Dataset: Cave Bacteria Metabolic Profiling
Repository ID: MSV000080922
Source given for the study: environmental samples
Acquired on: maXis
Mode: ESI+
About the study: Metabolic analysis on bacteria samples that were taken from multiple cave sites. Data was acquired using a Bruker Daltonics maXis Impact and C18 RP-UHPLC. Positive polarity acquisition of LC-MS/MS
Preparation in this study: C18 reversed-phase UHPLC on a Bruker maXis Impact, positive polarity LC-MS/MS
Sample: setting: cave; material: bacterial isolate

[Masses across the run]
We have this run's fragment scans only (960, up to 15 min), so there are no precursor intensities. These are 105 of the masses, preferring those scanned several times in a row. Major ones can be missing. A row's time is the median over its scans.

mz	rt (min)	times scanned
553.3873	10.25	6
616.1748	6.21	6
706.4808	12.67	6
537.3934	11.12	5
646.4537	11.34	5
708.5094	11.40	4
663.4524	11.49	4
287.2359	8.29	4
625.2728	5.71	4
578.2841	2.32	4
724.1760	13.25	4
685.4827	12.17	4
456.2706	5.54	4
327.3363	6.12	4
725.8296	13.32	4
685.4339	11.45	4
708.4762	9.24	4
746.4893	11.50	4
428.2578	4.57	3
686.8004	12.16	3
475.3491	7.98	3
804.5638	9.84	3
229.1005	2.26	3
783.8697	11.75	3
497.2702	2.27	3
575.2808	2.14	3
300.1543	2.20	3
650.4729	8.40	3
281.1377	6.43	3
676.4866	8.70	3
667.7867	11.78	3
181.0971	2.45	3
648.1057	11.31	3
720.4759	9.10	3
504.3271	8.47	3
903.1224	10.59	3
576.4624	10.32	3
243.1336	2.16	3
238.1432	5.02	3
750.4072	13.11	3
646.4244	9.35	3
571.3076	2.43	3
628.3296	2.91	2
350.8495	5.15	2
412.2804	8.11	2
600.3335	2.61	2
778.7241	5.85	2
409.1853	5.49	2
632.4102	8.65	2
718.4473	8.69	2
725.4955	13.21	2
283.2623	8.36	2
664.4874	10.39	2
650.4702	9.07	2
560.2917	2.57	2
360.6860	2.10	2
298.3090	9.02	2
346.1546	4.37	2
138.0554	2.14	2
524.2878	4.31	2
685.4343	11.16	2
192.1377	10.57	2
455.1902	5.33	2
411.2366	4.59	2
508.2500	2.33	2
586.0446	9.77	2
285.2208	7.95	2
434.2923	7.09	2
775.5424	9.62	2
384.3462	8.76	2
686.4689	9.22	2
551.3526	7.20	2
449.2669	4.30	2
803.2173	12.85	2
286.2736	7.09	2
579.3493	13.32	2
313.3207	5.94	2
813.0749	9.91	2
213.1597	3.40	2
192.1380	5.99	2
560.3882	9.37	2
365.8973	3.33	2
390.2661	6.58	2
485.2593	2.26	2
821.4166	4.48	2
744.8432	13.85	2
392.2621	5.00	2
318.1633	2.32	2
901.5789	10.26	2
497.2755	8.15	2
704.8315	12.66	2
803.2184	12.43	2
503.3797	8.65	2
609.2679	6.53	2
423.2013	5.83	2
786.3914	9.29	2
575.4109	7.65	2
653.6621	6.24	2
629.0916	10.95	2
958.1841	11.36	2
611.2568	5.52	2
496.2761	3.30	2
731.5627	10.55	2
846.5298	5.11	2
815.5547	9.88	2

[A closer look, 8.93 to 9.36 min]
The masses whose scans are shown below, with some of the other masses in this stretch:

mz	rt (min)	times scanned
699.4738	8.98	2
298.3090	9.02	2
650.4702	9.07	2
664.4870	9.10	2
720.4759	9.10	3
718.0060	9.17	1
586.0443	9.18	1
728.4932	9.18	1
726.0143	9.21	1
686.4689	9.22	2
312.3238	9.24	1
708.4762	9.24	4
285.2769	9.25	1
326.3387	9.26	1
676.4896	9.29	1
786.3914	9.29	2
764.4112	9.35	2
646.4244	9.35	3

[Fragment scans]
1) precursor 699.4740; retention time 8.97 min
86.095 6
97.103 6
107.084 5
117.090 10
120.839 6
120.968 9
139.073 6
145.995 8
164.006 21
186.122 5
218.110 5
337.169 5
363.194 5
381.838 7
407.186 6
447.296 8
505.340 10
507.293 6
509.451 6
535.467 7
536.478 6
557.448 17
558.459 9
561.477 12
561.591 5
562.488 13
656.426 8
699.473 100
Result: Neutral losses: C2H8NO4P to 558.459. Fragments with one fitting formula: 97.103 C7H13+, 86.095 C5H12N+. Formula: undetermined. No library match.

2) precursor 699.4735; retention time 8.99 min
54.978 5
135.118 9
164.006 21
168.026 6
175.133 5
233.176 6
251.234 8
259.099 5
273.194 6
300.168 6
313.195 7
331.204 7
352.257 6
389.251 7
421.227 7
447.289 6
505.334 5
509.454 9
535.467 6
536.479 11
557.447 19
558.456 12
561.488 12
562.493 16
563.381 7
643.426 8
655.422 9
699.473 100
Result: Neutral losses: C2H8NO4P to 558.456. Fragments with one fitting formula: 135.118 C10H15+. Formula: undetermined. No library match.

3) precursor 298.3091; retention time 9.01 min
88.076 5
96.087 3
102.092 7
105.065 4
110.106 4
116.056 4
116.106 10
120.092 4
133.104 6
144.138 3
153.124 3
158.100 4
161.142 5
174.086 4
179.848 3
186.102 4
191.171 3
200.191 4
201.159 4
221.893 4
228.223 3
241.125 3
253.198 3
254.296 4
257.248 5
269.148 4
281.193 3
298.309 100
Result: Best ion formula, uncertain: C19H40NO+.

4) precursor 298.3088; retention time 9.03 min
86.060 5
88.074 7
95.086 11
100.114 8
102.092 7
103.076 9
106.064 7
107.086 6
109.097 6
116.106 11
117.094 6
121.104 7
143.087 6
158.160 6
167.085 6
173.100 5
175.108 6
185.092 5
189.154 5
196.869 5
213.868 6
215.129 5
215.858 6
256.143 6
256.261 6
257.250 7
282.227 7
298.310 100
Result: Best ion formula, uncertain: C19H40NO+. A better scan would help confirm this.

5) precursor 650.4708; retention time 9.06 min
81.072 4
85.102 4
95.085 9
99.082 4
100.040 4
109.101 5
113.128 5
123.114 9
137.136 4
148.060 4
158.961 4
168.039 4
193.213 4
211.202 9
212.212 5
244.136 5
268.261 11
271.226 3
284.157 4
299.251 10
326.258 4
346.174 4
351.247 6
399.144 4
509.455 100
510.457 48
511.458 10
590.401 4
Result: Likely formula C34H68NO8P ([M+H]+, ion C34H69NO8P+). (p = 0.91).
Fragment ions: 509.455 C32H61O4+; 268.261 C17H34NO+; 244.136 C15H18NO2+; 109.101 C8H13+; 95.085 C7H11+; 81.072 C6H9+

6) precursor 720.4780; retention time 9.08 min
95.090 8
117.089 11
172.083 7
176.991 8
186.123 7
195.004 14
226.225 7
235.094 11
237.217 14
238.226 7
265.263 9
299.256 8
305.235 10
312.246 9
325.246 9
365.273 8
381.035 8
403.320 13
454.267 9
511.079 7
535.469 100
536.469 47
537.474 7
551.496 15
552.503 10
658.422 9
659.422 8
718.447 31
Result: [M+H]+ of PS 31:1, C37H70NO10P (rule-based lipid annotation).
Fragment ions: 659.422 C35H64O9P+ (C2H7NO lost); 403.320 C26H43O3+; 325.246 C16H38O4P+; 299.256 C18H35O3+; 235.094 C13H15O4+; 195.004 C5H8O6P+; 117.089 C6H13O2+

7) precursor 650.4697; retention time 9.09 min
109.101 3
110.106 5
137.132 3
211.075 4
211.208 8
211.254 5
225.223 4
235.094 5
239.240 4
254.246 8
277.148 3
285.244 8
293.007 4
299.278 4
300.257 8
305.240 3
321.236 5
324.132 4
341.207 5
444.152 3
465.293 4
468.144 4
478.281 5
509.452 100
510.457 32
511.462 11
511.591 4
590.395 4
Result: Best ion formula, uncertain: C34H69NO8P+. (p = 0.75).
Fragment ions: 285.244 C17H33O3+; 254.246 C16H32NO+; 235.094 C13H15O4+; 225.223 C15H29O+

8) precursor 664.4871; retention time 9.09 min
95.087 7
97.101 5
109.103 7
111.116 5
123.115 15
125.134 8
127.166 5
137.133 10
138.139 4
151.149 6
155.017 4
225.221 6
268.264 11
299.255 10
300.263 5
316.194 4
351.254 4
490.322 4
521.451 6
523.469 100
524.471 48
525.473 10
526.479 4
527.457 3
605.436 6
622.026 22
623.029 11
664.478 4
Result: Level 3: PE 30:0 | C35H70NO8P | [M+H]+.
Fragment ions: 523.469 C33H63O4+; 299.255 C18H35O3+; 268.264 C17H34NO+; 225.221 C15H29O+; 151.149 C11H19+; 137.133 C10H17+; 125.134 C9H17+; 111.116 C8H15+; 109.103 C8H13+; 97.101 C7H13+; 95.087 C7H11+

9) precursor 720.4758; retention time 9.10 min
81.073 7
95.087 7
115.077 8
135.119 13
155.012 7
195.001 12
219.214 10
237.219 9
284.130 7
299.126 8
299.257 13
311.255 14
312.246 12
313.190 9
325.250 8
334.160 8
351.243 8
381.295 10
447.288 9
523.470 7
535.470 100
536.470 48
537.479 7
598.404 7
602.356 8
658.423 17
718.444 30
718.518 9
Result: Likely the lipid PS 31:1 (C37H70NO10P, [M+H]+). (p = 0.75).
Fragment ions: 536.470 C33H62NO4+; 535.470 C34H63O4+; 523.470 C33H63O4+; 447.288 C23H44O6P+; 313.190 C17H30O3P+; 311.255 C19H35O3+; 299.257 C18H35O3+; 284.130 C17H18NO3+; 237.219 C16H29O+; 115.077 C6H11O2+

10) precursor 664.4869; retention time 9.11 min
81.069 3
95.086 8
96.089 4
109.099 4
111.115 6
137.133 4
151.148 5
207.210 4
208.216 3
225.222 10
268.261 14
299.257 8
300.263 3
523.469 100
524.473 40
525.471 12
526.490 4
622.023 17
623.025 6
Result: Lipid PE 30:0 (C35H70NO8P, [M+H]+); chains and positions are not fixed. (p = 0.95).
Fragment ions: 523.469 C33H63O4+; 299.257 C18H35O3+; 268.261 C17H34NO+; 225.222 C15H29O+; 207.210 C15H27+; 151.148 C11H19+; 137.133 C10H17+; 111.115 C8H15+; 109.099 C8H13+; 95.086 C7H11+

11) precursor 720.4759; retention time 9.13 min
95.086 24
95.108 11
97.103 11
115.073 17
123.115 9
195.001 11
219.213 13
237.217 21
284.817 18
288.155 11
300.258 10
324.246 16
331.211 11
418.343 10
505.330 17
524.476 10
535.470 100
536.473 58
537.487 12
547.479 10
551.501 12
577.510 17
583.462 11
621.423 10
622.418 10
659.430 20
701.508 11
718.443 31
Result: A weak lead: PS 31:1, C37H70NO10P, [M+H]+. (p = 0.58).
Fragment ions: 659.430 C35H64O9P+ (C2H7NO lost); 622.418 C35H61NO6P+; 583.462 C34H63O7+; 551.501 C35H67O4+; 537.487 C34H65O4+; 535.470 C34H63O4+; 505.330 C26H50O7P+; 418.343 C23H49NO3P+; 331.211 C17H31O6+; 288.155 C10H27NO6P+; 123.115 C9H15+; 115.073 C6H11O2+; 95.086 C7H11+

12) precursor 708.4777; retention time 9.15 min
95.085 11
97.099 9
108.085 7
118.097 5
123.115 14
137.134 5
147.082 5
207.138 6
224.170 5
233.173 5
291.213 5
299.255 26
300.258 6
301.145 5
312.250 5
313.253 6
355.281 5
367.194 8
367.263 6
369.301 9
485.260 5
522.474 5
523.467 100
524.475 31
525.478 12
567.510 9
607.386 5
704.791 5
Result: phosphatidylserine; PS 30:0; C36H70NO10P; [M+H]+.
Fragment ions: 369.301 C22H41O4+; 355.281 C21H39O4+; 313.253 C22H33O+; 312.250 C18H34NO3+; 301.145 C18H21O4+; 299.255 C18H35O3+; 291.213 C22H27+; 233.173 C12H25O4+; 207.138 C13H19O2+; 97.099 C7H13+; 95.085 C7H11+

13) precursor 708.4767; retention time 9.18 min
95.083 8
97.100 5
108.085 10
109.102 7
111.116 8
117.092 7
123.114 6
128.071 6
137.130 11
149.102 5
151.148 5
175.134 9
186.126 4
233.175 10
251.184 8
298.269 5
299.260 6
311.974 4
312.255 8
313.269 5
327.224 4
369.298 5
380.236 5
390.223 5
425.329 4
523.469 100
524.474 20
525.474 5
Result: [M+H]+ of PS 30:0, C36H70NO10P (rule-based lipid annotation).
Fragment ions: 425.329 C25H45O5+; 390.223 C15H37NO8P+; 369.298 C22H41O4+; 312.255 C18H34NO3+; 299.260 C18H35O3+; 251.184 C12H27O5+; 233.175 C12H25O4+; 186.126 C13H16N+; 175.134 C9H19O3+; 151.148 C11H19+; 128.071 C6H10NO2+; 117.092 C6H13O2+; 111.116 C8H15+; 109.102 C8H13+; 97.100 C7H13+

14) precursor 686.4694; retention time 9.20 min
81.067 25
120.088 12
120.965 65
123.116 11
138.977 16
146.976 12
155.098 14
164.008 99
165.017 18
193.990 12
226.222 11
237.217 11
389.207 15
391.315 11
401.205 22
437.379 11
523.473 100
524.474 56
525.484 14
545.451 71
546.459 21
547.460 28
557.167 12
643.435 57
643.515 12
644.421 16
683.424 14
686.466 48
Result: Likely formula C35H70NO8P ([M+Na]+, ion C35H70NNaO8P+). (p = 0.75).
Fragment ions: 686.466 C35H70NNaO8P+ (precursor); 644.421 C32H64NNaO8P+ (C3H6 lost); 643.435 C33H65NaO8P+ (C2H5N lost); 546.459 C31H65NO4P+; 545.451 C33H62NaO4+; 401.205 C18H35NaO6P+; 391.315 C23H44NaO3+; 237.217 C14H30NaO+; 164.008 C2H8NNaO4P+; 123.116 C9H15+

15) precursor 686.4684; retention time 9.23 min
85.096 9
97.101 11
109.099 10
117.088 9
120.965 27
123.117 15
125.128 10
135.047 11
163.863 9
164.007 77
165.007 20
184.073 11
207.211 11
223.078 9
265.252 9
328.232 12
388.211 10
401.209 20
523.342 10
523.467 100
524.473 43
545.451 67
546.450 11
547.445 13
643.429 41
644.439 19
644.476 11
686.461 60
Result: Neutral losses: C2H8NO4P to 545.451. Fragments with one fitting formula: 123.117 C9H15+, 97.101 C7H13+. Formula: undetermined. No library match.

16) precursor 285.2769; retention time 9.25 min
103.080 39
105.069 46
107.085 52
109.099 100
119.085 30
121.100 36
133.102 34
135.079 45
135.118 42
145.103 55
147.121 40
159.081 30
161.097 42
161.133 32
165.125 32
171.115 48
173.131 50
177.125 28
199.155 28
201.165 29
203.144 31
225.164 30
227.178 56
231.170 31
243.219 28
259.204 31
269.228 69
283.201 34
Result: Best ion formula, uncertain: C18H37O2+. A better scan would help confirm this. Some main peaks are unassigned, so the spectrum may be mixed.

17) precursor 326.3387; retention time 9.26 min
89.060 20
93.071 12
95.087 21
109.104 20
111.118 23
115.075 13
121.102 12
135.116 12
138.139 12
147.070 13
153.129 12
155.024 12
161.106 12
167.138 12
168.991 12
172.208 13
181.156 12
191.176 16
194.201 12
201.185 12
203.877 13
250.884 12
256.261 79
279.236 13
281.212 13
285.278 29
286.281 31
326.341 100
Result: Best ion formula, uncertain: C21H44NO+. A better scan would help confirm this.

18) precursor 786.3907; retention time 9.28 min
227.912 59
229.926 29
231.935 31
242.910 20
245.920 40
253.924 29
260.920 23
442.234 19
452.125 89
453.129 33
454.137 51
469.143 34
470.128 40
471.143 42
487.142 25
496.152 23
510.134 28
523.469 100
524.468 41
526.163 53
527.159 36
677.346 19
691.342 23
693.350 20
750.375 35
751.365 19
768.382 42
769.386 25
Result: Neutral losses: H2O to 768.382, 2 H2O to 750.375. Formula: undetermined. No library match.

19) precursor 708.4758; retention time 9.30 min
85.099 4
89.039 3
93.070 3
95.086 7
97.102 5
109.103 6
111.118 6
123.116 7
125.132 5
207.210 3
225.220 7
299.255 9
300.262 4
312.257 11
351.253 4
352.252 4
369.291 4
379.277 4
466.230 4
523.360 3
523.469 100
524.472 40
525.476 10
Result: The ion is C36H71NO10P+. (p = 0.98).
Fragment ions: 351.253 C21H35O4+; 299.255 C18H35O3+; 225.220 C15H29O+; 125.132 C9H17+; 123.116 C9H15+; 111.118 C8H15+; 97.102 C7H13+; 95.086 C7H11+

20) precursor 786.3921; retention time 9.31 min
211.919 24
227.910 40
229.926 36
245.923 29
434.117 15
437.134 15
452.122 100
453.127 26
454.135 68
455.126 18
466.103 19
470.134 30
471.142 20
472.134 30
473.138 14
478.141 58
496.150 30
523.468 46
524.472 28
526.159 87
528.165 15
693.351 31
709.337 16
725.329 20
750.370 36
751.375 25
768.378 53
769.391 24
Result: Neutral losses: H2O to 768.378, 2 H2O to 750.370. Formula: undetermined. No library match.

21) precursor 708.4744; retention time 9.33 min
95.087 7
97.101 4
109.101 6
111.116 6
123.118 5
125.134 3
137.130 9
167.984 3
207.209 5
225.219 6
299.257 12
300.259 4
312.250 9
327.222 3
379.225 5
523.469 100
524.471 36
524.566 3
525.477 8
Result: The ion is C36H71NO10P+. (p = 0.98). Likely class: Glycerophospholipids.
Fragment ions: 312.250 C18H34NO3+; 299.257 C18H35O3+; 225.219 C15H29O+; 207.209 C15H27+; 123.118 C9H15+; 111.116 C8H15+; 109.101 C8H13+; 97.101 C7H13+; 95.087 C7H11+

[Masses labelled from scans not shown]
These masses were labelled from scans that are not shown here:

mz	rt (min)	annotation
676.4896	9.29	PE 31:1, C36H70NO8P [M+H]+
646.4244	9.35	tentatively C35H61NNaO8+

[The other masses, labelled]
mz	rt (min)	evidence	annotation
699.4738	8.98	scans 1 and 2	unknown
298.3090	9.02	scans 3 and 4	tentatively C19H40NO+
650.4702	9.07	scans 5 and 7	probably C34H68NO8P [M+H]+
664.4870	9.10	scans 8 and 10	PE 30:0, C35H70NO8P [M+H]+
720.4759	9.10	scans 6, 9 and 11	PS 31:1, C37H70NO10P [M+H]+
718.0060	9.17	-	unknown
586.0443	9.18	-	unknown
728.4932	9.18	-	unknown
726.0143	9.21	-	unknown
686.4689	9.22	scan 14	probably C35H70NO8P [M+Na]+
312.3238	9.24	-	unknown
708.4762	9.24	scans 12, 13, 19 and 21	PS 30:0, C36H70NO10P [M+H]+
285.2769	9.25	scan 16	tentatively C18H37O2+ (the spectrum may be mixed)
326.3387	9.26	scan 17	tentatively C21H44NO+
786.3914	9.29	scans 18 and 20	unknown
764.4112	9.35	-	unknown